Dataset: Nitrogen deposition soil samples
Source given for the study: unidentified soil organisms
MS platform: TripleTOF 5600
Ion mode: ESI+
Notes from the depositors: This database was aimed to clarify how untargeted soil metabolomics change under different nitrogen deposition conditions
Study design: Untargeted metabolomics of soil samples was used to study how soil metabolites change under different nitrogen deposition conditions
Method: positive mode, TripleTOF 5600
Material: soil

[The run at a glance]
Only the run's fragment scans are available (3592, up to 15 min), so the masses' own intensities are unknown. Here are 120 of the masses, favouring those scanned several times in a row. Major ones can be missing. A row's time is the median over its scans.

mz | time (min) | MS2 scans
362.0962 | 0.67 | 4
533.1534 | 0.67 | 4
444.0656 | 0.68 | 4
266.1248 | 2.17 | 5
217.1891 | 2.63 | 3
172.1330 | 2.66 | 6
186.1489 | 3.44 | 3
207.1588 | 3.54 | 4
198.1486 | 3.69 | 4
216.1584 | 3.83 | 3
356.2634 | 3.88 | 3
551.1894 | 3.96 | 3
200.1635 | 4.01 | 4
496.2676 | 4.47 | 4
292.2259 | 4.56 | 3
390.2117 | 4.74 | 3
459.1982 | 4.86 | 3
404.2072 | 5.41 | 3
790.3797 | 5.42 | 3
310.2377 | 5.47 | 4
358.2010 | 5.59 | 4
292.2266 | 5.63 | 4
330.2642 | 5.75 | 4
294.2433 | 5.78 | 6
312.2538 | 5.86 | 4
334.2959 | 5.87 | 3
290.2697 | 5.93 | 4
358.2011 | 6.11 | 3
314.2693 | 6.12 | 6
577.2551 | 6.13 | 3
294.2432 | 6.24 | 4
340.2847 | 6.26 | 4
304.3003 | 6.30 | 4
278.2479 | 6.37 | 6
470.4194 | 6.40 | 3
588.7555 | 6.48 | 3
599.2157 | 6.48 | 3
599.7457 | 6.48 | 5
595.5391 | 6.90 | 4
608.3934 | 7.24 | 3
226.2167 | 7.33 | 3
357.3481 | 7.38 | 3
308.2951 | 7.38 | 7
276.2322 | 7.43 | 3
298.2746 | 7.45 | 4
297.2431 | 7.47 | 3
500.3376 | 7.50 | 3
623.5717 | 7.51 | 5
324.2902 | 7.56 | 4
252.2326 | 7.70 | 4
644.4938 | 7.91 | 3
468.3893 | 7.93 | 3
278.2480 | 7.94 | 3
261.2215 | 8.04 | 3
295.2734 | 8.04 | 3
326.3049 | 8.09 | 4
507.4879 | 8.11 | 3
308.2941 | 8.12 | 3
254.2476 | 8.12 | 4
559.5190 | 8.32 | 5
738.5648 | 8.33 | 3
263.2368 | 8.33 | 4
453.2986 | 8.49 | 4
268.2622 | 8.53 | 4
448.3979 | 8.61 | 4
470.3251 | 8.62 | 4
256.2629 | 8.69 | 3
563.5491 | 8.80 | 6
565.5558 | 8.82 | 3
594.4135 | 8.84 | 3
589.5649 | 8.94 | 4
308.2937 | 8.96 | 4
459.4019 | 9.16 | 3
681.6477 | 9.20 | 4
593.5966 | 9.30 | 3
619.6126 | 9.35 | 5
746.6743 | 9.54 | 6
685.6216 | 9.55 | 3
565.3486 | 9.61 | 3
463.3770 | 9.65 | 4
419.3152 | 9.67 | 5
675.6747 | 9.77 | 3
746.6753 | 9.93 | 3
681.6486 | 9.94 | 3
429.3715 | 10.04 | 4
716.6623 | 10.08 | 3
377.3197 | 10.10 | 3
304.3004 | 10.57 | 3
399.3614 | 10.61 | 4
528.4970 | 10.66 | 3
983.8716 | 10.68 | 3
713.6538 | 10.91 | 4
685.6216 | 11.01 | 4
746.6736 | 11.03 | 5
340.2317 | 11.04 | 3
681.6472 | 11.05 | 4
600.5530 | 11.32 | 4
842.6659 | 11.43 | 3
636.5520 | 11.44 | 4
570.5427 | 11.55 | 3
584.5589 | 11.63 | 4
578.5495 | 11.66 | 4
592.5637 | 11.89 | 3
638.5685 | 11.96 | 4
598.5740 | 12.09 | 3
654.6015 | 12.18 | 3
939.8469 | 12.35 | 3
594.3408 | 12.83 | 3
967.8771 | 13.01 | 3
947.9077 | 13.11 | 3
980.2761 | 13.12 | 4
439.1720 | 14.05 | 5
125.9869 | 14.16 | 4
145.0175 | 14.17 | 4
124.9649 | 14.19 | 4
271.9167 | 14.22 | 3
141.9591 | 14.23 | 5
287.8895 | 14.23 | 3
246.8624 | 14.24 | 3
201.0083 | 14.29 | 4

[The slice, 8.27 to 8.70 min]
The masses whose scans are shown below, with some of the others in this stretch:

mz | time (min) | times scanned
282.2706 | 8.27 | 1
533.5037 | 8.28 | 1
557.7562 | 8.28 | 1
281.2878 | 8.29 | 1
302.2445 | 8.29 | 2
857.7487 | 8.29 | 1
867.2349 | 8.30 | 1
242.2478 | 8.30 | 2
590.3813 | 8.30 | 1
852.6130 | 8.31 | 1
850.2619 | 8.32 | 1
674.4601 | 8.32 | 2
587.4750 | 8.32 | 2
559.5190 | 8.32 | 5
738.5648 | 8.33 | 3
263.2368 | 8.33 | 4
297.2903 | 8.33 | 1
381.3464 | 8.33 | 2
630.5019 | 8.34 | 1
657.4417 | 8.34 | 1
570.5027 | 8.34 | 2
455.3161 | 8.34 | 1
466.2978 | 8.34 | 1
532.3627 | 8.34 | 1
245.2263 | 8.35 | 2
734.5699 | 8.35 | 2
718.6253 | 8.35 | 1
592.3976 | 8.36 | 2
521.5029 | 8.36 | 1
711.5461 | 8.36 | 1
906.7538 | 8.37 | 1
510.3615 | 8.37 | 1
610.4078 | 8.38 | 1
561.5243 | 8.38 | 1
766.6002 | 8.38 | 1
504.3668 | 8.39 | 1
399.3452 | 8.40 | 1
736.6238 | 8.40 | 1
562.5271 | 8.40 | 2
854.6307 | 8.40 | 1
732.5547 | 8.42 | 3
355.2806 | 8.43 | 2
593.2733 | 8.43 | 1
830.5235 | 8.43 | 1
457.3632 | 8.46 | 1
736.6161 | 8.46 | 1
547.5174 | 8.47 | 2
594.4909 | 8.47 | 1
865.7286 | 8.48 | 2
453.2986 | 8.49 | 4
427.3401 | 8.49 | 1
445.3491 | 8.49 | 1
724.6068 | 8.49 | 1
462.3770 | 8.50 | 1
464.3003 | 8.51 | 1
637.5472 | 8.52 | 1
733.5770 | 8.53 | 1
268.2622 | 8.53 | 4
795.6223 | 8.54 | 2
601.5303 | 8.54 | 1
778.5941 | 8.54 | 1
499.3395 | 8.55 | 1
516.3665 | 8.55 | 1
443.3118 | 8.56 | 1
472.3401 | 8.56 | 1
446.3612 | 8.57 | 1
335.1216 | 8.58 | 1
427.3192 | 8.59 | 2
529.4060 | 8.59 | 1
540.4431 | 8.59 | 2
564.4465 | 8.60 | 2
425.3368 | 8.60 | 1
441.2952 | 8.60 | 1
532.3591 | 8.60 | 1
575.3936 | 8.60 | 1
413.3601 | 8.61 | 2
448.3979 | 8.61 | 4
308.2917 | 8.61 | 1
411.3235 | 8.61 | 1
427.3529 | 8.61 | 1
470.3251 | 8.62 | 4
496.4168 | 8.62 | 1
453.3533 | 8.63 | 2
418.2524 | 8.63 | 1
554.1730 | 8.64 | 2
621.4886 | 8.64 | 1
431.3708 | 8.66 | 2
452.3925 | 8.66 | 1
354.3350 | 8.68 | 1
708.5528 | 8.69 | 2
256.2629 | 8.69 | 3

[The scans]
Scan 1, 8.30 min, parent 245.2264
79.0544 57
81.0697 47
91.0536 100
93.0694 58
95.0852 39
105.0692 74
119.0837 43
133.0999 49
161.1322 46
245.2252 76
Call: Composition C18H29+; not identified further. Estimated probability 1.00.
Peaks:
245.2252 C18H29+ (precursor)
161.1322 C12H17+ (loss of C6H12)
133.0999 C10H13+
105.0692 C8H9+
95.0852 C7H11+
93.0694 C7H9+
91.0536 C7H7+
81.0697 C6H9+
79.0544 C6H7+

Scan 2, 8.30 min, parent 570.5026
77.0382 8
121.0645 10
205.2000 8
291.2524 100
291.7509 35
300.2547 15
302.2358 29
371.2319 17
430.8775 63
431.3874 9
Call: No confident match or formula.

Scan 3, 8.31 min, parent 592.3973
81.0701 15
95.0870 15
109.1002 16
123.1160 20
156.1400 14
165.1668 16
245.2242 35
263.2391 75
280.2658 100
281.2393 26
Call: By mass alone: 95.0870 C7H11+, 81.0701 C6H9+.

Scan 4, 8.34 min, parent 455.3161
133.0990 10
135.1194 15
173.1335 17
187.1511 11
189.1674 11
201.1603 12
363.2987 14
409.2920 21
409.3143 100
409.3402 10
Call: Best ion formula, uncertain: C29H43O4+.

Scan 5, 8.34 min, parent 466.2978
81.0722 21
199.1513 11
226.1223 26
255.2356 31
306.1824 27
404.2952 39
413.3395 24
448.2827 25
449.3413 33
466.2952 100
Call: No annotation.

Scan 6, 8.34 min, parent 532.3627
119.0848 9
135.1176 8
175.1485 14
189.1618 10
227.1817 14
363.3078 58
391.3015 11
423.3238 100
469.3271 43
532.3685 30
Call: Best ion formula, uncertain: C31H50NO6+. Estimated probability 0.60.
Peaks:
532.3685 C31H50NO6+ (precursor)
469.3271 C30H45O4+ (loss of CH5NO2)
423.3238 C29H43O2+
391.3015 C28H39O+
227.1817 C17H23+
175.1485 C13H19+
135.1176 C10H15+
119.0848 C9H11+

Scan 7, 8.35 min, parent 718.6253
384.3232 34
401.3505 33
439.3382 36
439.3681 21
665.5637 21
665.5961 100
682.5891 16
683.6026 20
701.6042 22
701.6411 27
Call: Mass differences fit NH3 to 701.6042.

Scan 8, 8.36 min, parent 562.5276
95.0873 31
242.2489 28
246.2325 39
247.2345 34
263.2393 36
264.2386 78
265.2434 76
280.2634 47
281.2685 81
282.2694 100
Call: No confident match or formula.

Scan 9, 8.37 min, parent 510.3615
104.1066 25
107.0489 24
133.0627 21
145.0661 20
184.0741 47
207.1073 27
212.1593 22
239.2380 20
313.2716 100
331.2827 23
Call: By mass alone: 104.1066 C5H14NO+. Commonly read as 104.1066 (choline), though other structures fit.

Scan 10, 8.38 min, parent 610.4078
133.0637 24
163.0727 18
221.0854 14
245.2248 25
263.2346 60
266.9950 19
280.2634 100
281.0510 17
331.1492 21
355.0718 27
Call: Unassigned.

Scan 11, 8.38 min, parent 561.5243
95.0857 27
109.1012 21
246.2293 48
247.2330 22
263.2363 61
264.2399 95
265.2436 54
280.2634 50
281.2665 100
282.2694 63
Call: Best ion formula, uncertain: C36H67N2O2+. The selected precursor is its M+2 isotope peak.

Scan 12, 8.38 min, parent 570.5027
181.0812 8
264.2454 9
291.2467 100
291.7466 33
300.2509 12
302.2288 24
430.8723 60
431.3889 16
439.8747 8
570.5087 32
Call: No annotation.

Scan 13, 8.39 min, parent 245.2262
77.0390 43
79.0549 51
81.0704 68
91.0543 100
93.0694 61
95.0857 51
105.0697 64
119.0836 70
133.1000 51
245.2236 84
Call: By mass alone: 95.0857 C7H11+, 91.0543 C7H7+, 81.0704 C6H9+, 79.0549 C6H7+, 77.0390 C6H5+. Commonly read as 91.0543 (benzyl or tropylium), though other structures fit.

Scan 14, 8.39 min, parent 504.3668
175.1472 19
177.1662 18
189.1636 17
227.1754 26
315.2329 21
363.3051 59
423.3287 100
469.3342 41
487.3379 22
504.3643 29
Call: Best ion formula, uncertain: C30H50NO5+. Estimated probability 0.81.
Peaks:
504.3643 C30H50NO5+ (precursor)
487.3379 C30H47O5+ (loss of NH3)
469.3342 C30H45O4+ (loss of H2O + NH3)
423.3287 C29H43O2+
363.3051 C27H39+
315.2329 C21H31O2+
189.1636 C14H21+
175.1472 C13H19+

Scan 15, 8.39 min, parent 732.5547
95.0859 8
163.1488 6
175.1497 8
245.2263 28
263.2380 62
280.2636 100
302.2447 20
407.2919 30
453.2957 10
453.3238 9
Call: Best ion formula, uncertain: C40H79NO8P+. A better scan would help confirm this. Estimated probability 0.81.
Peaks:
453.2957 C22H46O7P+
407.2919 C21H44O5P+
280.2636 C18H34NO+
263.2380 C18H31O+
245.2263 C18H29+
175.1497 C13H19+
163.1488 C12H19+
95.0859 C7H11+

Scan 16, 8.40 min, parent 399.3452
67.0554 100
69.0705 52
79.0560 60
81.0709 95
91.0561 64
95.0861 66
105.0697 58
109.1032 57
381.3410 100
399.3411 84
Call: Ion C24H47O4+, likely [M+H]+ of C24H46O4; structure open. Estimated probability 0.74.
Peaks:
105.0697 C8H9+
95.0861 C7H11+
81.0709 C6H9+
69.0705 C5H9+
67.0554 C5H7+

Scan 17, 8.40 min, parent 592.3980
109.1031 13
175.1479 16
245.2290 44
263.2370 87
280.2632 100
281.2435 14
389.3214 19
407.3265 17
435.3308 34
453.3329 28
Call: Mass differences fit C8H13NO5 to 389.3214.

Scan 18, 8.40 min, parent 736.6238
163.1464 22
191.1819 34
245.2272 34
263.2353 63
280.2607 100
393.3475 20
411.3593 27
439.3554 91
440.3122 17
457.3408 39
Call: Not annotated.

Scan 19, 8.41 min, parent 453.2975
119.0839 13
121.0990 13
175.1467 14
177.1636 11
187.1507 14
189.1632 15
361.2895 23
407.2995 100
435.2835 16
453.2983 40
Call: Best ion formula, uncertain: C29H41O4+. A better scan would help confirm this. Some main peaks are unassigned, so the spectrum may be mixed.

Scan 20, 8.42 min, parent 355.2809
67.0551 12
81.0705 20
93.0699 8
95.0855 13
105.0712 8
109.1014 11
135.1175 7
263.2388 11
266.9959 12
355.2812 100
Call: Ion C21H39O4+, likely [M+H]+ of C21H38O4; structure open. A better scan would help confirm this. Estimated probability 0.71.
Peaks:
355.2812 C21H39O4+ (precursor)
263.2388 C18H31O+ (loss of C3H8O3)
135.1175 C10H15+
109.1014 C8H13+
105.0712 C8H9+
95.0855 C7H11+
93.0699 C7H9+
81.0705 C6H9+
67.0551 C5H7+

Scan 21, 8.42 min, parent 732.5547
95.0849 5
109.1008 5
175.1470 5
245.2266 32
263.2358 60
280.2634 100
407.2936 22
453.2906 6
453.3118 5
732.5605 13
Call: Best ion formula, uncertain: C40H79NO8P+. A better scan would help confirm this. Estimated probability 0.81.
Peaks:
732.5605 C40H79NO8P+ (precursor)
407.2936 C21H44O5P+
280.2634 C18H34NO+
263.2358 C18H31O+
245.2266 C18H29+
175.1470 C13H19+
109.1008 C8H13+
95.0849 C7H11+

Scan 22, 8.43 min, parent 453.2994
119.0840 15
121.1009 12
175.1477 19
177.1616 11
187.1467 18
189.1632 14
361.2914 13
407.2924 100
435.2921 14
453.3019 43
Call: Ion C29H41O4+, likely [M+H]+ of C29H40O4; structure open. Estimated probability 0.79.
Peaks:
453.3019 C29H41O4+ (precursor)
435.2921 C29H39O3+ (loss of H2O)
407.2924 C28H39O2+ (loss of CH2O2)
361.2914 C27H37+ (loss of C2H4O4)
189.1632 C14H21+
187.1467 C14H19+
175.1477 C13H19+
121.1009 C9H13+

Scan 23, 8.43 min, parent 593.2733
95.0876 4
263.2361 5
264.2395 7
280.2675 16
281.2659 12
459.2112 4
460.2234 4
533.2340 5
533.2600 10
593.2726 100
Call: Unknown.

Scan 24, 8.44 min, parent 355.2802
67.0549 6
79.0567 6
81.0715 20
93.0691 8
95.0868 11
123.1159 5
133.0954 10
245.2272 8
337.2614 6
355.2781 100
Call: By mass alone: 95.0868 C7H11+, 67.0549 C5H7+.

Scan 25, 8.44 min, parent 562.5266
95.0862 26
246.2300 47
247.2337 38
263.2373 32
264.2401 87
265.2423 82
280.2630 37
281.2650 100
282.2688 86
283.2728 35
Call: By mass alone: 95.0862 C7H11+.

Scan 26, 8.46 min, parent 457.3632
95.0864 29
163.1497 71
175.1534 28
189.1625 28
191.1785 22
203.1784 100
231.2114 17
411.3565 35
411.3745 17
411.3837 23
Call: Ion C30H49O3+, likely [M+H]+ of C30H48O3; structure open. Estimated probability 0.92.
Peaks:
231.2114 C17H27+
203.1784 C15H23+
191.1785 C14H23+
189.1625 C14H21+
163.1497 C12H19+
95.0864 C7H11+

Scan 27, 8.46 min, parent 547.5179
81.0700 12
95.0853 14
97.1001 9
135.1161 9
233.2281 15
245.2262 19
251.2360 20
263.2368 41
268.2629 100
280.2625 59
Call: Formula candidates: C35H67N2O2+, score 0.56. Assuming C35H67N2O2+: peaks explained: 280.2625 C18H34NO+, 268.2629 C17H34NO+, 263.2368 C18H31O+, 251.2360 C17H31O+, 245.2262 C18H29+, 233.2281 C17H29+, 135.1161 C10H15+, 97.1001 C7H13+, 95.0853 C7H11+, 81.0700 C6H9+.

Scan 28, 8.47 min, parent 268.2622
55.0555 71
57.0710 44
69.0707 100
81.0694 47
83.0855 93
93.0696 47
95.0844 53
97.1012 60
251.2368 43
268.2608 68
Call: Level 3: related to FA 18:1 amide, with -CH2 (-14.0157 Da). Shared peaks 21, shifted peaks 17. Ion C17H34NO+, neutral C17H33NO. Reads as one CH2 fewer (demethylated form or lower homolog).
Peaks:
268.2608 C17H34NO+ (precursor)
251.2368 C17H31O+ (loss of NH3)
97.1012 C7H13+
95.0844 C7H11+
93.0696 C7H9+
83.0855 C6H11+
81.0694 C6H9+
69.0707 C5H9+
57.0710 C4H9+
55.0555 C4H7+

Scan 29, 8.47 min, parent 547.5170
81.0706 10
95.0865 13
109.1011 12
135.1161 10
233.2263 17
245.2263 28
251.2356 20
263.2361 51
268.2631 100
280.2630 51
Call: By mass alone: 95.0865 C7H11+, 81.0706 C6H9+. Formula candidates: C35H67N2O2+, score 0.44.

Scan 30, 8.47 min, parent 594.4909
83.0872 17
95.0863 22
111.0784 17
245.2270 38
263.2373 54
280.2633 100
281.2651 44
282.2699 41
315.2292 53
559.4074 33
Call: By mass alone: 95.0863 C7H11+.

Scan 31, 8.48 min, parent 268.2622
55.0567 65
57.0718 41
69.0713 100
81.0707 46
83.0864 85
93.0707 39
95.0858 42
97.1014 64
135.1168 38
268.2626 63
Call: Composition C17H34NO+; not identified further. Estimated probability 1.00. Likely class: Fatty Acyls.
Peaks:
268.2626 C17H34NO+ (precursor)
135.1168 C10H15+
97.1014 C7H13+
95.0858 C7H11+
93.0707 C7H9+
83.0864 C6H11+
81.0707 C6H9+
69.0713 C5H9+

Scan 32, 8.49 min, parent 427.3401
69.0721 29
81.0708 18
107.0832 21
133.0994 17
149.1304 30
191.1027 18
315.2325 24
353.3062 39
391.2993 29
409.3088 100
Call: By mass alone: 81.0708 C6H9+.

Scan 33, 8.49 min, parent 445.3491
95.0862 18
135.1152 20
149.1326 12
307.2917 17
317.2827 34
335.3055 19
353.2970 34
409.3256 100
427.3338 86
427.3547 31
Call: Composition C25H49O6+; not identified further. A better scan would help confirm this.

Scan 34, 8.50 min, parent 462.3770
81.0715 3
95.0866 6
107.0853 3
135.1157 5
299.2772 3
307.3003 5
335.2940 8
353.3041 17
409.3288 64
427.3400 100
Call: Likely the lipid MG 22:1;O2 (C25H48O6, [M+NH4]+). Estimated probability 0.75.
Peaks:
427.3400 C25H47O5+ (loss of H2O + NH3)
409.3288 C25H45O4+ (loss of 2 H2O + NH3)
353.3041 C22H41O3+
335.2940 C22H39O2+
135.1157 C10H15+
95.0866 C7H11+

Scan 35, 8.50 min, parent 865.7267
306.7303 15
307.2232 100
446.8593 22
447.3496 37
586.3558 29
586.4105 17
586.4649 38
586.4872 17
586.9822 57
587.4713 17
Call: Best ion formula, uncertain: C56H97O6+. Some main peaks are unassigned, so the spectrum may be mixed.

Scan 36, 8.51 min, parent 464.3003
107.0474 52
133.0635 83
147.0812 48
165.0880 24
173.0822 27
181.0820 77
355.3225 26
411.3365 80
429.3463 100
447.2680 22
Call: Best ion formula, uncertain: C26H42NO6+.

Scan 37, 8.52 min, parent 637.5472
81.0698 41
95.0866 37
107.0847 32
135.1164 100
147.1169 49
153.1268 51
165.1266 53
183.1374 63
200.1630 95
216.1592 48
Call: By mass alone: 147.1169 C11H15+, 95.0866 C7H11+.

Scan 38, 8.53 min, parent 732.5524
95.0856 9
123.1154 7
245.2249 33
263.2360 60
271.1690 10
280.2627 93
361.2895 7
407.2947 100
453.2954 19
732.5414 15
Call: Best ion formula, uncertain: C40H79NO8P+. A better scan would help confirm this. Estimated probability 0.70.
Peaks:
453.2954 C22H46O7P+
407.2947 C21H44O5P+
280.2627 C18H34NO+
263.2360 C18H31O+
245.2249 C18H29+
123.1154 C9H15+
95.0856 C7H11+

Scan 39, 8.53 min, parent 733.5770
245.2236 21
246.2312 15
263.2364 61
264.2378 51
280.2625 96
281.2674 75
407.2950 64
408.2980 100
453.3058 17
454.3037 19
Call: Unknown.

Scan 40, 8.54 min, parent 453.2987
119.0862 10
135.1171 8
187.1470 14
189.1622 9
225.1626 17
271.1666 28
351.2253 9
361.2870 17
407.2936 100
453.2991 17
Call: Best ion formula, uncertain: C29H41O4+. Estimated probability 0.84.
Peaks:
453.2991 C29H41O4+ (precursor)
407.2936 C28H39O2+ (loss of CH2O2)
361.2870 C27H37+ (loss of C2H4O4)
225.1626 C17H21+
189.1622 C14H21+
187.1470 C14H19+
135.1171 C10H15+
119.0862 C9H11+

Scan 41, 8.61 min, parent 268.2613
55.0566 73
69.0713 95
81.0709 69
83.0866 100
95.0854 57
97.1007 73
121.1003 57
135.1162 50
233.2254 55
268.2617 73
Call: Composition C17H34NO+; not identified further. Estimated probability 1.00. Likely class: Fatty Acyls.
Peaks:
268.2617 C17H34NO+ (precursor)
233.2254 C17H29+ (loss of H2O + NH3)
135.1162 C10H15+
121.1003 C9H13+
97.1007 C7H13+
95.0854 C7H11+
83.0866 C6H11+
81.0709 C6H9+
69.0713 C5H9+

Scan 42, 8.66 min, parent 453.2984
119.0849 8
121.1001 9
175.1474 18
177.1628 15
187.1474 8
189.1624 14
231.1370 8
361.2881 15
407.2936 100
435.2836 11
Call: Composition C29H41O4+; not identified further. Estimated probability 0.96.
Peaks:
407.2936 C28H39O2+ (loss of CH2O2)
361.2881 C27H37+ (loss of C2H4O4)
231.1370 C15H19O2+
189.1624 C14H21+
187.1474 C14H19+
177.1628 C13H21+
175.1474 C13H19+
121.1001 C9H13+
119.0849 C9H11+

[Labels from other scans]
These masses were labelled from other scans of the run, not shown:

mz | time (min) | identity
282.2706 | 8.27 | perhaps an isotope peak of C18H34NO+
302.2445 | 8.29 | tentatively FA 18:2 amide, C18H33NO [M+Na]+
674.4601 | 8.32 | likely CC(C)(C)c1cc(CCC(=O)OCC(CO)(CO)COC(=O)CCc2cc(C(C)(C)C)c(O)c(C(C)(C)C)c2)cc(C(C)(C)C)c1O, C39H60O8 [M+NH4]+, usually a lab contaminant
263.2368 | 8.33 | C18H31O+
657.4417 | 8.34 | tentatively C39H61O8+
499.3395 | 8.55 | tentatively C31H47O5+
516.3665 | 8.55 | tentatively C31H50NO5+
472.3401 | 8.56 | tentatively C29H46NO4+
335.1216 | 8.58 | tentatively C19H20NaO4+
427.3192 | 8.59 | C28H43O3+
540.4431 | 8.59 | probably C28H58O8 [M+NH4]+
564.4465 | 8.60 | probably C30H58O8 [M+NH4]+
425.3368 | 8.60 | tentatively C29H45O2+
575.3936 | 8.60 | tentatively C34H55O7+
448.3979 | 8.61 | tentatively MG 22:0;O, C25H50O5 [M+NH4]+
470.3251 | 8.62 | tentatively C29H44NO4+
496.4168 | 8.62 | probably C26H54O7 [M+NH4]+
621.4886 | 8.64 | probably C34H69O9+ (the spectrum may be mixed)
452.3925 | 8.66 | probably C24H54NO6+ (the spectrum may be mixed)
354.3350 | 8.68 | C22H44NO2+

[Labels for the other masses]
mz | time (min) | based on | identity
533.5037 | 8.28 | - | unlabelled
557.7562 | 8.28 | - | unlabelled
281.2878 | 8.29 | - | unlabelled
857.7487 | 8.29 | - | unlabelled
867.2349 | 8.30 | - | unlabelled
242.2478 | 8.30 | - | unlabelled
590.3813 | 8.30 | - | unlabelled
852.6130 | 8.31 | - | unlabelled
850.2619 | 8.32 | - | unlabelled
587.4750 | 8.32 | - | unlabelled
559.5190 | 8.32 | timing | probably [2M+H]+ of the molecule that gives 302.2445 (tentatively FA 18:2 amide)
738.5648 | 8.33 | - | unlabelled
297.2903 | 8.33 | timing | probably [M+NH4]+ of the molecule that gives 302.2445 (tentatively FA 18:2 amide)
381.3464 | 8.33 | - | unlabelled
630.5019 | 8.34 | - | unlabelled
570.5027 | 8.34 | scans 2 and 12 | unlabelled
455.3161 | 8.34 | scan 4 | tentatively C29H43O4+
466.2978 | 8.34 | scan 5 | unlabelled
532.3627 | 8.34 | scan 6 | tentatively C31H50NO6+
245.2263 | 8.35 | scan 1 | C18H29+
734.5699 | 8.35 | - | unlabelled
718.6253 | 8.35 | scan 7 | unlabelled
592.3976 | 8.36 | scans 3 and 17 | unlabelled
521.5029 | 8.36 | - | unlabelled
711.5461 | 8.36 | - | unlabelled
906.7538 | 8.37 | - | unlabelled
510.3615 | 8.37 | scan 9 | unlabelled
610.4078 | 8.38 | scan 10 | unlabelled
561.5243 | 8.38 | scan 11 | perhaps an isotope peak of C36H67N2O2+
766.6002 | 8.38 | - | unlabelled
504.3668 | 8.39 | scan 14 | tentatively C30H50NO5+
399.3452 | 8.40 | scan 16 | probably C24H46O4 [M+H]+
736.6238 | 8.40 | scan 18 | unlabelled
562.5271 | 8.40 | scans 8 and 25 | unlabelled
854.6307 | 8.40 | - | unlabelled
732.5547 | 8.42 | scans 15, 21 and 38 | tentatively C40H79NO8P+
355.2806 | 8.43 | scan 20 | probably C21H38O4 [M+H]+
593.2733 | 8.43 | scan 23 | unlabelled
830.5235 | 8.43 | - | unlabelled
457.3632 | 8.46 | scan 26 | probably C30H48O3 [M+H]+
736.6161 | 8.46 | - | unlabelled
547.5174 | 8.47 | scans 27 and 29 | unlabelled
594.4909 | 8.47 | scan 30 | unlabelled
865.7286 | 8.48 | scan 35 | tentatively C56H97O6+ (the spectrum may be mixed)
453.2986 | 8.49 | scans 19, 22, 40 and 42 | probably C29H40O4 [M+H]+
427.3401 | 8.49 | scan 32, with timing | probably [M+H-H2O]+ of the molecule that gives 462.3770 (likely MG 22:1;O2)
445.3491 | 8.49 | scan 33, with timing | probably [M+H]+ of the molecule that gives 462.3770 (likely MG 22:1;O2)
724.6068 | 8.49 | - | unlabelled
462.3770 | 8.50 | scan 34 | likely MG 22:1;O2, C25H48O6 [M+NH4]+
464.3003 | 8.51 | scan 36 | tentatively C26H42NO6+
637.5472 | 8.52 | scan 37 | unlabelled
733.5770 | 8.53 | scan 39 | unlabelled
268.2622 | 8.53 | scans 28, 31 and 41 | C17H34NO+
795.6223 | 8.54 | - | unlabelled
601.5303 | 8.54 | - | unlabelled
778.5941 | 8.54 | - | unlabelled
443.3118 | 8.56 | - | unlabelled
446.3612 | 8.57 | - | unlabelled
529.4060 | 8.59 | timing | probably [M+H-H2O]+ of the molecule that gives 564.4465 (C30H58O8)
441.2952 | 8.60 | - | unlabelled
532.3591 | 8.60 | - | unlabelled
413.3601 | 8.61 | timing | probably [M+H-H2O]+ of the molecule that gives 448.3979 (tentatively MG 22:0;O)
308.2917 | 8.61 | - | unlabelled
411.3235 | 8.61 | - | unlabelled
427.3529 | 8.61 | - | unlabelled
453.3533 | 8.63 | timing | probably [M+Na]+ of the molecule that gives 448.3979 (tentatively MG 22:0;O)
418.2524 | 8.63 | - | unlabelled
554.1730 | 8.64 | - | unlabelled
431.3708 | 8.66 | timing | probably [M+H]+ of the molecule that gives 448.3979 (tentatively MG 22:0;O)
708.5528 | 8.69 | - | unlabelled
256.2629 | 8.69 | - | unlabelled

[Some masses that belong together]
- At 8.29 min, 3 masses probably come from one molecule, tentatively FA 18:2 amide (C18H33NO): 302.2445 [M+Na]+, 297.2903 [M+NH4]+ and 559.5190 [2M+H]+.
- At 8.50 min, 3 masses probably come from one molecule, likely MG 22:1;O2 (C25H48O6): 462.3770 [M+NH4]+, 445.3491 [M+H]+ and 427.3401 [M+H-H2O]+.
- At 8.60 min, 2 masses probably come from one molecule, C30H58O8: 564.4465 [M+NH4]+ and 529.4060 [M+H-H2O]+.
- At 8.61 min, 4 masses probably come from one molecule, tentatively MG 22:0;O (C25H50O5): 448.3979 [M+NH4]+, 431.3708 [M+H]+, 453.3533 [M+Na]+ and 413.3601 [M+H-H2O]+.